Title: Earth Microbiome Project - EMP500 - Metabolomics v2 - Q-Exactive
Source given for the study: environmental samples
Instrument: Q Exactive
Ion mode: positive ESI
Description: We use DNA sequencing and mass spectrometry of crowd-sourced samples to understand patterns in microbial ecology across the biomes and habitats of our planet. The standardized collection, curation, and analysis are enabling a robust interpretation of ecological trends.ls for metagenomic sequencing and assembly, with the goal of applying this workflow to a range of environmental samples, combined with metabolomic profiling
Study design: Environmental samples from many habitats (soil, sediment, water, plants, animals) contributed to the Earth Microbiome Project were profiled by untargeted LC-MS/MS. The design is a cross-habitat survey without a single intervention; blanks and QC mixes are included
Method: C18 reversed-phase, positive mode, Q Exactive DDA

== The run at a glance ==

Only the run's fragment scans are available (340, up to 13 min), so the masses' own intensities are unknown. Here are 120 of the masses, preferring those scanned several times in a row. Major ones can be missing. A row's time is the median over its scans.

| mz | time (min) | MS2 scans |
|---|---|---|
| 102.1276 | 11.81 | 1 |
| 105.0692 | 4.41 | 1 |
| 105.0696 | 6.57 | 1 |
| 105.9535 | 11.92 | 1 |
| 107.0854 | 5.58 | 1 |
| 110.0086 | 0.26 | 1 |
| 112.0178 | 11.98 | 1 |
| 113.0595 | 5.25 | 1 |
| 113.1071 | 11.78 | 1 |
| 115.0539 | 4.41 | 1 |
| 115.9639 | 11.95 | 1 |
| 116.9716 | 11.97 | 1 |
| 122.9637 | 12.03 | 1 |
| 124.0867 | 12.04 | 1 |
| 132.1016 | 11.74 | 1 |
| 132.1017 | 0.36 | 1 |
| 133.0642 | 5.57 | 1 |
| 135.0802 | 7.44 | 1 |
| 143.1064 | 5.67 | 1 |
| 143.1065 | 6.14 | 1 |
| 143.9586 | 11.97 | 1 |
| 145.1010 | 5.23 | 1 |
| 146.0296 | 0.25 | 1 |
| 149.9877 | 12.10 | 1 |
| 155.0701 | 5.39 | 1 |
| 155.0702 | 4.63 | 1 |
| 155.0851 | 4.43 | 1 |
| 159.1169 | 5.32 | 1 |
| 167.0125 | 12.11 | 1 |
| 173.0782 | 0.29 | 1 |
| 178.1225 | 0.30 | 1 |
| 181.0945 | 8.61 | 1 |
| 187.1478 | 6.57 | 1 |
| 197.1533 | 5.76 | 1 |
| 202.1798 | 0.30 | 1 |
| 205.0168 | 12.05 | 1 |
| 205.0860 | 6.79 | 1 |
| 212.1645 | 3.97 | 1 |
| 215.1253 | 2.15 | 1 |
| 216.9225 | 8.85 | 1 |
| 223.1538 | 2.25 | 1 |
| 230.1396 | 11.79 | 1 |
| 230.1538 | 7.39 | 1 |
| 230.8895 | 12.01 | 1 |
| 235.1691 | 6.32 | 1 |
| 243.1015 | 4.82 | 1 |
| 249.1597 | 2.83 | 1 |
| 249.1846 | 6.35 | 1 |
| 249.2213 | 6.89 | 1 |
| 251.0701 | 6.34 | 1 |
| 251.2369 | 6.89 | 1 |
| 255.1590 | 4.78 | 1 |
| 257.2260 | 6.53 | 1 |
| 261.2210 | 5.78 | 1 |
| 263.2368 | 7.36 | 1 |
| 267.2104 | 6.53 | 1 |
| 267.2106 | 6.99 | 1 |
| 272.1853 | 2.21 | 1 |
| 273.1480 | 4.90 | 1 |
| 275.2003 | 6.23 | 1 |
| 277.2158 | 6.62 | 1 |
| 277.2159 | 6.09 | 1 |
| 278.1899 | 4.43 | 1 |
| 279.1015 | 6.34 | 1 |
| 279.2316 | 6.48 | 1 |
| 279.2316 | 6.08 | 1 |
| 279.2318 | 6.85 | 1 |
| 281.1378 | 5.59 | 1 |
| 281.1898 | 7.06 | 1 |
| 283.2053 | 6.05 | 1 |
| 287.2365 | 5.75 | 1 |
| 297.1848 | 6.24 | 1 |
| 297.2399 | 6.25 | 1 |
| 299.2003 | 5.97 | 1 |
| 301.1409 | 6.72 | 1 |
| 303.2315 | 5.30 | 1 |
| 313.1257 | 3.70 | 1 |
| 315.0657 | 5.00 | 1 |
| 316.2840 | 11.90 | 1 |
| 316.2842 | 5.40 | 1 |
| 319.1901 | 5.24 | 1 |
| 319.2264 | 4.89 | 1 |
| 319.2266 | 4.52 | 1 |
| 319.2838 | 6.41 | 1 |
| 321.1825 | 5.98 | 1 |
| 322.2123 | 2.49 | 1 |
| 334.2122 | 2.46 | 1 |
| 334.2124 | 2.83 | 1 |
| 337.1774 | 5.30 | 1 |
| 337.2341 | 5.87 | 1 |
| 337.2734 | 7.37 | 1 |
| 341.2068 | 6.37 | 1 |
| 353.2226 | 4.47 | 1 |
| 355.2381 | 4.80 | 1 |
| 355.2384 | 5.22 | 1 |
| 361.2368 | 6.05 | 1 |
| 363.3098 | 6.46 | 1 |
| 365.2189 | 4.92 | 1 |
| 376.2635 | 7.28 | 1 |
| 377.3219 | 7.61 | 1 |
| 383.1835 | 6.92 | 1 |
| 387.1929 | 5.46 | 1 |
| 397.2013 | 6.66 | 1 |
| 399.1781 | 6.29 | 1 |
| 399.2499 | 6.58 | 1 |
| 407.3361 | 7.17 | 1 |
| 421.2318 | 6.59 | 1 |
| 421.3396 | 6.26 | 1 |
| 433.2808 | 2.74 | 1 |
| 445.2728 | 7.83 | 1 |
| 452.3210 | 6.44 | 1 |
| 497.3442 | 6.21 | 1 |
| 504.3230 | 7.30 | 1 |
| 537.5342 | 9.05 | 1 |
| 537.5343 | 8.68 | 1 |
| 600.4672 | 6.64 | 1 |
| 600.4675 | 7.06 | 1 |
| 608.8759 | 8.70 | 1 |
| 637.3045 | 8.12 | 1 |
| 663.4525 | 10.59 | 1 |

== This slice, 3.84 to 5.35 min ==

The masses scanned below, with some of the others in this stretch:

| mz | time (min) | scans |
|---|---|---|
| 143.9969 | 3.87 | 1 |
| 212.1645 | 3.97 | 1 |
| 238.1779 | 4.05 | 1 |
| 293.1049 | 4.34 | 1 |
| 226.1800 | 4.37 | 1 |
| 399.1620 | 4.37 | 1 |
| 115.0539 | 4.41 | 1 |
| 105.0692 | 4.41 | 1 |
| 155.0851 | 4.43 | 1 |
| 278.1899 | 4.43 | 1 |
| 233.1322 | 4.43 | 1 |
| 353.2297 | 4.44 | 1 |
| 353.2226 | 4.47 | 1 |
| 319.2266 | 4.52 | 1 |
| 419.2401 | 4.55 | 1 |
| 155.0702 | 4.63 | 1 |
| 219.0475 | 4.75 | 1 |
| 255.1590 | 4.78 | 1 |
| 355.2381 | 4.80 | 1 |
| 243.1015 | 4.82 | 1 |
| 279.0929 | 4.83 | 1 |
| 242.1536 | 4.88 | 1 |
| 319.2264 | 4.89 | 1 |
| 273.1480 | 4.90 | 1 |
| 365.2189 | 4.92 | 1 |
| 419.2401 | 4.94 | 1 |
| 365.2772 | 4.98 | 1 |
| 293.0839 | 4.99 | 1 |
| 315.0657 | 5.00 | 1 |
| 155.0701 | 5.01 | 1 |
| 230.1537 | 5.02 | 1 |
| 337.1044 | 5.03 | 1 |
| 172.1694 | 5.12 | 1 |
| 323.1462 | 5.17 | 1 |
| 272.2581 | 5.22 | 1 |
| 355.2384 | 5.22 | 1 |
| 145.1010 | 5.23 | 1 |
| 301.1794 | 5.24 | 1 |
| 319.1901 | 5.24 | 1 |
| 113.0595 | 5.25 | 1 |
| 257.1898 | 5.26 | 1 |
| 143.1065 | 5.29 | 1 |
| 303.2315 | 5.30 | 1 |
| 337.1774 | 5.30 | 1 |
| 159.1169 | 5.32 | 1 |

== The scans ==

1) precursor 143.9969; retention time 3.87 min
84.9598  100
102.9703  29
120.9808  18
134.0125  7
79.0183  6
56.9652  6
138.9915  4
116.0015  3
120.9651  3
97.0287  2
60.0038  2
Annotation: Likely calcium adduct ion: CaC4H5N2Na+.

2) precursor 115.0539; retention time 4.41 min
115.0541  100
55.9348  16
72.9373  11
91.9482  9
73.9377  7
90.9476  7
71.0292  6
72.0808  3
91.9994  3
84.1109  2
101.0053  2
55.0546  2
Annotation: Reads as inorganic or metal-containing ion. This scan alone may not settle the call.

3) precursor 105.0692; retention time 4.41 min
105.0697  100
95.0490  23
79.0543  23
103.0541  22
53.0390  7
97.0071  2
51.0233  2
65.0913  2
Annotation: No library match. No formula scored well. Fragments with one fitting formula: 103.0541 C8H7+, 79.0543 C6H7+, 53.0390 C4H5+, 51.0233 C4H3+.

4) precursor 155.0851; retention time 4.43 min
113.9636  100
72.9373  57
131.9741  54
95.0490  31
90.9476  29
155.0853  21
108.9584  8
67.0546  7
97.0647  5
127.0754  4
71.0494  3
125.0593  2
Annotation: Tentative composition C12H11+. Possibly formed in the source. Some main peaks are unassigned, so the spectrum may be mixed.

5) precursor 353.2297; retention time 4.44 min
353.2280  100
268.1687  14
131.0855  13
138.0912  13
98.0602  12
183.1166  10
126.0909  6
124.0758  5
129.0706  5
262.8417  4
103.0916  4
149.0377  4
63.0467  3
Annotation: Tentative composition C18H34NaO5+. This scan alone may not settle the call.

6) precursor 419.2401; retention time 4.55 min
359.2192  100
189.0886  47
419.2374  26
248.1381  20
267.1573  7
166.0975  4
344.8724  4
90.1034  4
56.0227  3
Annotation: Tentative composition C22H36NaO6+.
Annotated peaks:
  m/z 189.0886 C10H14NaO2+
  m/z 267.1573 C13H24NaO4+ loss of C9H12O2
  m/z 359.2192 C20H32NaO4+ loss of C2H4O2
  m/z 419.2374 precursor

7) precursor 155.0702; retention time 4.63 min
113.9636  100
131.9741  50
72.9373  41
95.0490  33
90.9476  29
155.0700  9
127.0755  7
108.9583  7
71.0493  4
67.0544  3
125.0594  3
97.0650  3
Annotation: Ion formula C8H11O3+; adduct and structure open. Some main peaks are unassigned, so the spectrum may be mixed.

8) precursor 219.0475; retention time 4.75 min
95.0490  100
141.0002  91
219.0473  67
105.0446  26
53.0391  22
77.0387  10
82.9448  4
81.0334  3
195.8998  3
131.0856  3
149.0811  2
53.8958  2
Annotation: Likely Diphenylsulfone, O=S(=O)(c1ccccc1)c1ccccc1 (C12H10O2S, [M+H]+). Likely class: Benzene and substituted derivatives.
Annotated peaks:
  m/z 53.0391 C4H5+ loss of C8H6O2S
  m/z 77.0387 C6H5+ phenyl
  m/z 95.0490 C6H7O+ loss of C6H4OS
  m/z 141.0002 C6H5O2S+ (*S(=O)(=O)c1ccccc1)
  m/z 219.0473 precursor
Ranked candidates for C12H10O2S [M+H]+:
  0.90 Diphenylsulfone, O=S(=O)(c1ccccc1)c1ccccc1
  0.10 none of these

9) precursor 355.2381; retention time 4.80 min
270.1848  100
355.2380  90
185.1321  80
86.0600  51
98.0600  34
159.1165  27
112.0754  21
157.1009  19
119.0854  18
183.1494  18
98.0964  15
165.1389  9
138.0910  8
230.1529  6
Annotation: Tentative composition C22H31N2O2+.
Annotated peaks:
  m/z 86.0600 C4H8NO+
  m/z 98.0600 C5H8NO+
  m/z 98.0964 C6H12N+
  m/z 112.0754 C6H10NO+
  m/z 119.0854 C9H11+
  m/z 138.0910 C8H12NO+
  m/z 157.1009 C12H13+ loss of C10H18N2O2
  m/z 159.1165 C12H15+ loss of C10H16N2O2
  m/z 165.1389 C10H17N2+ loss of C12H14O2
  m/z 183.1494 C10H19N2O+ loss of C12H12O
  m/z 185.1321 C14H17+ loss of C8H14N2O2
  m/z 230.1529 C15H20NO+ loss of C7H11NO
  m/z 270.1848 C18H24NO+ loss of C4H7NO
  m/z 355.2380 precursor

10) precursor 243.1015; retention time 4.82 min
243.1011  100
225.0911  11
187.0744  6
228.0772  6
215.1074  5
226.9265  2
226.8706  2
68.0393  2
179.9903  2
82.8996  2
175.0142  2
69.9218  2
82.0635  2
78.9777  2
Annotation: C15H15O3+; most likely C15H14O3 as [M+H]+. No structure assigned.
Annotated peaks:
  m/z 187.0744 C12H11O2+ loss of C3H4O
  m/z 215.1074 C14H15O2+ loss of CO
  m/z 225.0911 C15H13O2+ loss of H2O
  m/z 228.0772 C14H12O3+•
  m/z 243.1011 precursor
Ranked candidates for C15H14O3 [M+H]+:
  0.32 Dunnione, (S)-, CC1OC2=C(C(=O)C(=O)c3ccccc32)C1(C)C
  0.68 none of these

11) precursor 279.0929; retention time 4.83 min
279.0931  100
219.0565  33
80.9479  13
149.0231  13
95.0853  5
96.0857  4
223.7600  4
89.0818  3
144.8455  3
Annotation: Ion formula C18H16OP+; adduct and structure open.

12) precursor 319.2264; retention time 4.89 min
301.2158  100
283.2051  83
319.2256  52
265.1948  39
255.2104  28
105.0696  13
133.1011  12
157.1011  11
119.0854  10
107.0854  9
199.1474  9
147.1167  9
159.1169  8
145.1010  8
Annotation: Ion formula C20H31O3+; adduct and structure open.
Annotated peaks:
  m/z 105.0696 C8H9+
  m/z 107.0854 C8H11+
  m/z 119.0854 C9H11+
  m/z 133.1011 C10H13+ loss of C10H18O3
  m/z 145.1010 C11H13+ loss of C9H18O3
  m/z 147.1167 C11H15+ loss of C9H16O3
  m/z 157.1011 C12H13+ loss of C8H18O3
  m/z 159.1169 C12H15+ loss of C8H16O3
  m/z 199.1474 C15H19+ loss of C5H12O3
  m/z 255.2104 C19H27+ loss of CH2O2 + H2O
  m/z 265.1948 C20H25+ loss of 3 H2O
  m/z 283.2051 C20H27O+ loss of 2 H2O
  m/z 301.2158 C20H29O2+ loss of H2O
  m/z 319.2256 precursor

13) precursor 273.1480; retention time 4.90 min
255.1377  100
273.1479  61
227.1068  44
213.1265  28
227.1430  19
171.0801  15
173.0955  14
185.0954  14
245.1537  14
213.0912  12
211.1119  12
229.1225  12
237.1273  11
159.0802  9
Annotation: Ion formula C17H21O3+; adduct and structure open.
Annotated peaks:
  m/z 159.0802 C11H11O+ loss of C6H10O2
  m/z 171.0801 C12H11O+ loss of C5H10O2
  m/z 173.0955 C12H13O+ loss of C5H8O2
  m/z 185.0954 C13H13O+ loss of C4H8O2
  m/z 211.1119 C15H15O+ loss of C2H6O2
  m/z 213.0912 C14H13O2+ loss of C3H8O
  m/z 213.1265 C15H17O+ loss of C2H4O2
  m/z 227.1068 C15H15O2+ loss of C2H6O
  m/z 227.1430 C16H19O+ loss of CH2O2
  m/z 229.1225 C15H17O2+ loss of C2H4O
  m/z 237.1273 C17H17O+ loss of 2 H2O
  m/z 245.1537 C16H21O2+ loss of CO
  m/z 255.1377 C17H19O2+ loss of H2O
  m/z 273.1479 precursor

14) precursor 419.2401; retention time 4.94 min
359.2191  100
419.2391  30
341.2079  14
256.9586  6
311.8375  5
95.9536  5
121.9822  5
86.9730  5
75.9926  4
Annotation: Ion formula C22H36NaO6+; adduct and structure open.
Annotated peaks:
  m/z 341.2079 C20H30NaO3+ loss of C2H6O3
  m/z 359.2191 C20H32NaO4+ loss of C2H4O2
  m/z 419.2391 precursor
Ranked candidates for C22H36O6 [M+Na]+:
  0.09 cladieunicellin H, C=C1CC2(O)OC(C3C(C(C)C)CCC(C)(OC(C)=O)C32)C(C)(O)CCC1O
  0.06 Australin A, CC(=O)OC1(C)CCC(C(C)C)C2C3OC(CCC3(C)O)C(C)(O)CC(=O)C21
  0.04 krempfielin L | klymollin R, C=C1C(O)CC(C(C)C)C2C1C1CC(C)(O)C(O)CCC(C)(OC(C)=O)C2O1
  0.81 none of these

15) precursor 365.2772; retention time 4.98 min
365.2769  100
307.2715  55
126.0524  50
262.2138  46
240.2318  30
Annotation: [M+Na]+ of C19H38N2O3: Lauramidopropyl betaine, CCCCCCCCCCCC(=O)NCCC[N+](C)(C)CC(=O)[O-], or an isomer much like it. Likely class: Carboxylic acids and derivatives.
Annotated peaks:
  m/z 126.0524 C4H9NNaO2+
  m/z 240.2318 C15H30NO+ loss of C4H8NNaO2
  m/z 262.2138 C15H29NNaO+ loss of C4H9NO2
  m/z 307.2715 C17H36N2NaO+ loss of C2H2O2
  m/z 365.2769 precursor

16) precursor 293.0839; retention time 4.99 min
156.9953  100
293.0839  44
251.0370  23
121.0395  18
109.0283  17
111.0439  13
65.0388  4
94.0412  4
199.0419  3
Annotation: C15H16O4S, seen as [M+H]+; assigned to 4-((4-Isopropoxyphenyl)sulfonyl)phenol, CC(C)Oc1ccc(S(=O)(=O)c2ccc(O)cc2)cc1. Likely class: Benzene and substituted derivatives.
Annotated peaks:
  m/z 109.0283 C6H5O2+ loss of C9H12O2S
  m/z 111.0439 C6H7O2+ loss of C9H10O2S
  m/z 156.9953 C6H5O3S+ (*S(=O)(=O)c1ccc(O)cc1)
  m/z 251.0370 C12H11O4S+ loss of C3H6
  m/z 293.0839 precursor
Ranked candidates for C15H16O4S [M+H]+:
  0.91 4-((4-Isopropoxyphenyl)sulfonyl)phenol, CC(C)Oc1ccc(S(=O)(=O)c2ccc(O)cc2)cc1
  0.09 none of these

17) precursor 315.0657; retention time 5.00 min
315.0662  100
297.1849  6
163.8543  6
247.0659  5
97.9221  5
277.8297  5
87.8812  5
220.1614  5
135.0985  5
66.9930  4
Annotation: Elutes with scan 16, and the two masses fit one molecule, C15H16O4S, as [M+H]+ there and [M+Na]+ here. The ion is then C15H16NaO4S+.

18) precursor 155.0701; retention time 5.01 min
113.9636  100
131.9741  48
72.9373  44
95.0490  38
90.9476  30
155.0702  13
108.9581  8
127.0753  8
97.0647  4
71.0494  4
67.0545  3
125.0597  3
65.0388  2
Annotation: Ion formula C8H11O3+; adduct and structure open. Some main peaks are unassigned, so the spectrum may be mixed.

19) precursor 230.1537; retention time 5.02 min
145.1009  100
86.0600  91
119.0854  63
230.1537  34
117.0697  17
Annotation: Ion formula C15H20NO+; adduct and structure open.
Annotated peaks:
  m/z 86.0600 C4H8NO+ loss of C11H12
  m/z 117.0697 C9H9+ loss of C6H11NO
  m/z 119.0854 C9H11+ loss of C6H9NO
  m/z 145.1009 C11H13+ loss of C4H7NO
  m/z 230.1537 precursor

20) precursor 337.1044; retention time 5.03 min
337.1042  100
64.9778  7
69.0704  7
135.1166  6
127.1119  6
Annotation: Tentative composition C18H18NaO5+. This scan alone may not settle the call.
Annotated peaks:
  m/z 69.0704 C5H9+
  m/z 135.1166 C10H15+
  m/z 337.1042 precursor

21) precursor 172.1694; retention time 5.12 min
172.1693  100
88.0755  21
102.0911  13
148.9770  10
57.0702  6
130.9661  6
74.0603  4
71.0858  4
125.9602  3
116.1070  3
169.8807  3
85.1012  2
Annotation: C10H22NO+; most likely C10H21NO as [M+H]+. No structure assigned. Likely class: Fatty Acyls.
Annotated peaks:
  m/z 57.0702 C4H9+ loss of C6H13NO
  m/z 71.0858 C5H11+ loss of C5H11NO
  m/z 74.0603 C3H8NO+ loss of C7H14
  m/z 85.1012 C6H13+ loss of C4H9NO
  m/z 88.0755 C4H10NO+ loss of C6H12
  m/z 102.0911 C5H12NO+ loss of C5H10
  m/z 116.1070 C6H14NO+ loss of C4H8
  m/z 172.1693 precursor
Ranked candidates for C10H21NO [M+H]+:
  0.49 Decanamide, CCCCCCCCCC(N)=O
  0.51 none of these

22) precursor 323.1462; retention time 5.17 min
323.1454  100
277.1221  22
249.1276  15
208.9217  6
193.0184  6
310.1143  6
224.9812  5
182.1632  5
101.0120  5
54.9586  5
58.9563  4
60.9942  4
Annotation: Tentative composition C15H24NaO6+. This scan alone may not settle the call.

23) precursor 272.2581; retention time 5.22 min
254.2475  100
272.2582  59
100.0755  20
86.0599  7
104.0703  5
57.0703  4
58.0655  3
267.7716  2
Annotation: C16H34NO2+; most likely C16H33NO2 as [M+H]+. No structure assigned.
Annotated peaks:
  m/z 86.0599 C4H8NO+ loss of C12H26O
  m/z 100.0755 C5H10NO+ loss of C11H24O
  m/z 104.0703 C4H10NO2+ loss of C12H24
  m/z 254.2475 C16H32NO+ loss of H2O
  m/z 272.2582 precursor
Ranked candidates for C16H33NO2 [M+H]+:
  0.11 CCCCCCCCCCCCN1CCOC(O)C1 (in silico)
  0.89 none of these

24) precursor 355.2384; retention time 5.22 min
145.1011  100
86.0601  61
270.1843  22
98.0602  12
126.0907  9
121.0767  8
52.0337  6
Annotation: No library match. Candidate ion formulas, none certain: C22H31N2O2+ 0.37. Fragments with one fitting formula: 145.1011 C11H13+, 98.0602 C5H8NO+, 86.0601 C4H8NO+.

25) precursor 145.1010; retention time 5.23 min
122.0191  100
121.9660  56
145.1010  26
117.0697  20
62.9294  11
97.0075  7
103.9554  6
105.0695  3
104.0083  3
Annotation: Ion formula C11H13+; adduct and structure open. This scan alone may not settle the call. Some main peaks are unassigned, so the spectrum may be mixed.

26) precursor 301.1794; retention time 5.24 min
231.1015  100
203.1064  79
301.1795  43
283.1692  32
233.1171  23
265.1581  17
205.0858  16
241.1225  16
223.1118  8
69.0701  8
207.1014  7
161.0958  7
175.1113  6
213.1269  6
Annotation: Ion formula C19H25O3+; adduct and structure open.
Annotated peaks:
  m/z 69.0701 C5H9+
  m/z 161.0958 C11H13O+ loss of C8H12O2
  m/z 175.1113 C12H15O+ loss of C7H10O2
  m/z 203.1064 C13H15O2+ loss of C6H10O
  m/z 205.0858 C12H13O3+ loss of C7H12
  m/z 207.1014 C12H15O3+ loss of C7H10
  m/z 213.1269 C15H17O+ loss of C4H8O2
  m/z 223.1118 C16H15O+
  m/z 231.1015 C14H15O3+ loss of C5H10
  m/z 233.1171 C14H17O3+ loss of C5H8
  m/z 241.1225 C16H17O2+ loss of C3H8O
  m/z 265.1581 C19H21O+ loss of 2 H2O
  m/z 283.1692 C19H23O2+ loss of H2O
  m/z 301.1795 precursor

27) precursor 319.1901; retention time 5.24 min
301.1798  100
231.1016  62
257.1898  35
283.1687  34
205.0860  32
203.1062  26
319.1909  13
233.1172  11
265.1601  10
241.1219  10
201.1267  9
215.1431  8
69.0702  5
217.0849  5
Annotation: C19H27O4+; most likely C19H26O4 as [M+H]+. No structure assigned.
Annotated peaks:
  m/z 69.0702 C5H9+
  m/z 201.1267 C14H17O+ loss of C5H10O3
  m/z 203.1062 C13H15O2+ loss of C6H12O2
  m/z 205.0860 C12H13O3+ loss of C7H14O
  m/z 215.1431 C15H19O+ loss of C4H8O3
  m/z 217.0849 C13H13O3+ loss of C6H14O
  m/z 231.1016 C14H15O3+ loss of C5H12O
  m/z 233.1172 C14H17O3+ loss of C5H10O
  m/z 241.1219 C16H17O2+
  m/z 257.1898 C18H25O+ loss of CH2O3
  m/z 283.1687 C19H23O2+ loss of 2 H2O
  m/z 301.1798 C19H25O3+ loss of H2O
  m/z 319.1909 precursor

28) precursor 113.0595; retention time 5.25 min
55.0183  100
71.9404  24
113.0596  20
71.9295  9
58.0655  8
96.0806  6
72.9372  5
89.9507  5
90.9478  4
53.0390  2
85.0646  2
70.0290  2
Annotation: Ion formula C6H9O2+; adduct and structure open.
Annotated peaks:
  m/z 55.0183 C3H3O+ loss of C3H6O
  m/z 113.0596 precursor

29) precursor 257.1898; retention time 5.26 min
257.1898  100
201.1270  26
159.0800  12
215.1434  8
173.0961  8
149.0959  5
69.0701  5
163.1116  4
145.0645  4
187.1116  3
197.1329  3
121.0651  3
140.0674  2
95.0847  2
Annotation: Ion formula C18H25O+; adduct and structure open.
Annotated peaks:
  m/z 69.0701 C5H9+ loss of C13H16O
  m/z 95.0847 C7H11+ loss of C11H14O
  m/z 121.0651 C8H9O+ loss of C10H16
  m/z 145.0645 C10H9O+ loss of C8H16
  m/z 149.0959 C10H13O+ loss of C8H12
  m/z 159.0800 C11H11O+ loss of C7H14
  m/z 163.1116 C11H15O+ loss of C7H10
  m/z 173.0961 C12H13O+ loss of C6H12
  m/z 187.1116 C13H15O+ loss of C5H10
  m/z 197.1329 C15H17+ loss of C3H8O
  m/z 201.1270 C14H17O+ loss of C4H8
  m/z 215.1434 C15H19O+ loss of C3H6
  m/z 257.1898 precursor

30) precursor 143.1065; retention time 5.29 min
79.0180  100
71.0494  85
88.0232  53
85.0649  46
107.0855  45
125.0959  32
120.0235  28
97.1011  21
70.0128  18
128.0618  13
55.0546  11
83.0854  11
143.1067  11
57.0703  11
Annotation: C8H15O2+; most likely C8H14O2 as [M+H]+. No structure assigned.
Annotated peaks:
  m/z 55.0546 C4H7+ loss of C4H8O2
  m/z 57.0703 C4H9+ loss of C4H6O2
  m/z 71.0494 C4H7O+ loss of C4H8O
  m/z 83.0854 C6H11+ loss of C2H4O2
  m/z 85.0649 C5H9O+ loss of C3H6O
  m/z 97.1011 C7H13+ loss of CH2O2
  m/z 107.0855 C8H11+ loss of 2 H2O
  m/z 125.0959 C8H13O+ loss of H2O
  m/z 143.1067 precursor

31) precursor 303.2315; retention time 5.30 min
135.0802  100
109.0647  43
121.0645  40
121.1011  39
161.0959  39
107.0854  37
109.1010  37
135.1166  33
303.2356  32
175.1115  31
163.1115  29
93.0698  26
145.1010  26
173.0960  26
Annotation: Ion formula C20H31O2+; adduct and structure open.
Annotated peaks:
  m/z 93.0698 C7H9+
  m/z 107.0854 C8H11+ loss of C12H20O2
  m/z 109.0647 C7H9O+ loss of C13H22O
  m/z 109.1010 C8H13+ loss of C12H18O2
  m/z 121.0645 C8H9O+ loss of C12H22O
  m/z 121.1011 C9H13+ loss of C11H18O2
  m/z 135.0802 C9H11O+ loss of C11H20O
  m/z 135.1166 C10H15+ loss of C10H16O2
  m/z 145.1010 C11H13+ loss of C9H18O2
  m/z 161.0959 C11H13O+ loss of C9H18O
  m/z 163.1115 C11H15O+ loss of C9H16O
  m/z 173.0960 C12H13O+ loss of C8H18O
  m/z 175.1115 C12H15O+ loss of C8H16O

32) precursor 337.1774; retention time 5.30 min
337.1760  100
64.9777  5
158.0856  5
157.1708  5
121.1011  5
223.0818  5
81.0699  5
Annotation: Tentative composition C20H26NaO3+. This ion alone may not settle the call.

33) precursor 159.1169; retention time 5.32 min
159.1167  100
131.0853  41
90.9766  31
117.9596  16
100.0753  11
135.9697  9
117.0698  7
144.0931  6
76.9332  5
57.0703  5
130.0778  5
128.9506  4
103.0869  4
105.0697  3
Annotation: Ion formula C12H15+; adduct and structure open. This scan alone may not settle the call.

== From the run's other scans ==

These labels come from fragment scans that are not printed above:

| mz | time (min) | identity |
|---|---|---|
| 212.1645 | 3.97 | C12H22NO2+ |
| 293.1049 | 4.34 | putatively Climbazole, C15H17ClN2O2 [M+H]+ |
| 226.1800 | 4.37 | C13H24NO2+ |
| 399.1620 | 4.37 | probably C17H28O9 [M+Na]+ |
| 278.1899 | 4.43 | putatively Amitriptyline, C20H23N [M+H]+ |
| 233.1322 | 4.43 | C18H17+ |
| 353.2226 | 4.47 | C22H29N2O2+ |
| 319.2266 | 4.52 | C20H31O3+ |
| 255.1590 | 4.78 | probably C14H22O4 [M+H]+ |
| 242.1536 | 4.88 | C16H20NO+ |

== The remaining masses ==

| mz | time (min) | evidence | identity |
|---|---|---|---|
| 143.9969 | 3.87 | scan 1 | probably a calcium adduct ion |
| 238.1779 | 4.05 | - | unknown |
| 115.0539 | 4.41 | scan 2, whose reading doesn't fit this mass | unknown |
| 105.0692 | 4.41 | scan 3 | unknown |
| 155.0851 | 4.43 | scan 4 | tentatively C12H11+ (the spectrum may be mixed) |
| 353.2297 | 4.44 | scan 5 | tentatively C18H34NaO5+ |
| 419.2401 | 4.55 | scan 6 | tentatively C22H36NaO6+ |
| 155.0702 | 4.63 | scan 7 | probably C8H11O3+ (the spectrum may be mixed) |
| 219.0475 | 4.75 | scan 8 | likely Diphenylsulfone, C12H10O2S [M+H]+, usually a lab contaminant |
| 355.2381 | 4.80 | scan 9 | tentatively C22H31N2O2+ |
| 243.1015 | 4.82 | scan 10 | probably C15H14O3 [M+H]+ |
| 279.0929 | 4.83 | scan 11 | probably C18H16OP+ |
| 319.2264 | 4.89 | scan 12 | C20H31O3+ |
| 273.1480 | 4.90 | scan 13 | C17H21O3+ |
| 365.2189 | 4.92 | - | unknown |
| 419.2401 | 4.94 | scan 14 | C22H36NaO6+ |
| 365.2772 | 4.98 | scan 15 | Lauramidopropyl betaine or an isomer, C19H38N2O3 [M+Na]+, usually a lab contaminant |
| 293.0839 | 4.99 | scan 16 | 4-((4-Isopropoxyphenyl)sulfonyl)phenol, C15H16O4S [M+H]+, usually a lab contaminant |
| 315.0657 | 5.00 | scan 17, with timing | probably [M+Na]+ of the molecule that gives 293.0839 (4-((4-Isopropoxyphenyl)sulfonyl)phenol), usually a lab contaminant |
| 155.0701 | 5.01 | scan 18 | probably C8H11O3+ (the spectrum may be mixed) |
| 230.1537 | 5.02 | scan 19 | C15H20NO+ |
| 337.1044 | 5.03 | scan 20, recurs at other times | tentatively C18H18NaO5+ (perhaps background, or a peak's tail) |
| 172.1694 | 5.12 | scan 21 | probably C10H21NO [M+H]+ |
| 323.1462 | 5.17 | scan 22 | tentatively C15H24NaO6+ |
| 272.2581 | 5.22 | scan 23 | probably C16H33NO2 [M+H]+ |
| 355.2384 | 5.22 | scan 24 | unknown |
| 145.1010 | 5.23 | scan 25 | probably C11H13+ (the spectrum may be mixed) |
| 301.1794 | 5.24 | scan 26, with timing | probably [M+H-H2O]+ of the molecule that gives 319.1901 (C19H26O4) |
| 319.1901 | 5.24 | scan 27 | probably C19H26O4 [M+H]+ |
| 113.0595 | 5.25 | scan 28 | C6H9O2+ |
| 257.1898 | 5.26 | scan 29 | C18H25O+ |
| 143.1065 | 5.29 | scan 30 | probably C8H14O2 [M+H]+ |
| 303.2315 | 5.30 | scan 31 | C20H31O2+ |
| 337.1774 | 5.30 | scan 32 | tentatively C20H26NaO3+ |
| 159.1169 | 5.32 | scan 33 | probably C12H15+ |

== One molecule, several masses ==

- At 4.99 min, 2 masses probably come from one molecule, 4-((4-Isopropoxyphenyl)sulfonyl)phenol (C15H16O4S), usually a lab contaminant: 293.0839 [M+H]+ and 315.0657 [M+Na]+.
- At 5.24 min, 2 masses probably come from one molecule, C19H26O4: 319.1901 [M+H]+ and 301.1794 [M+H-H2O]+.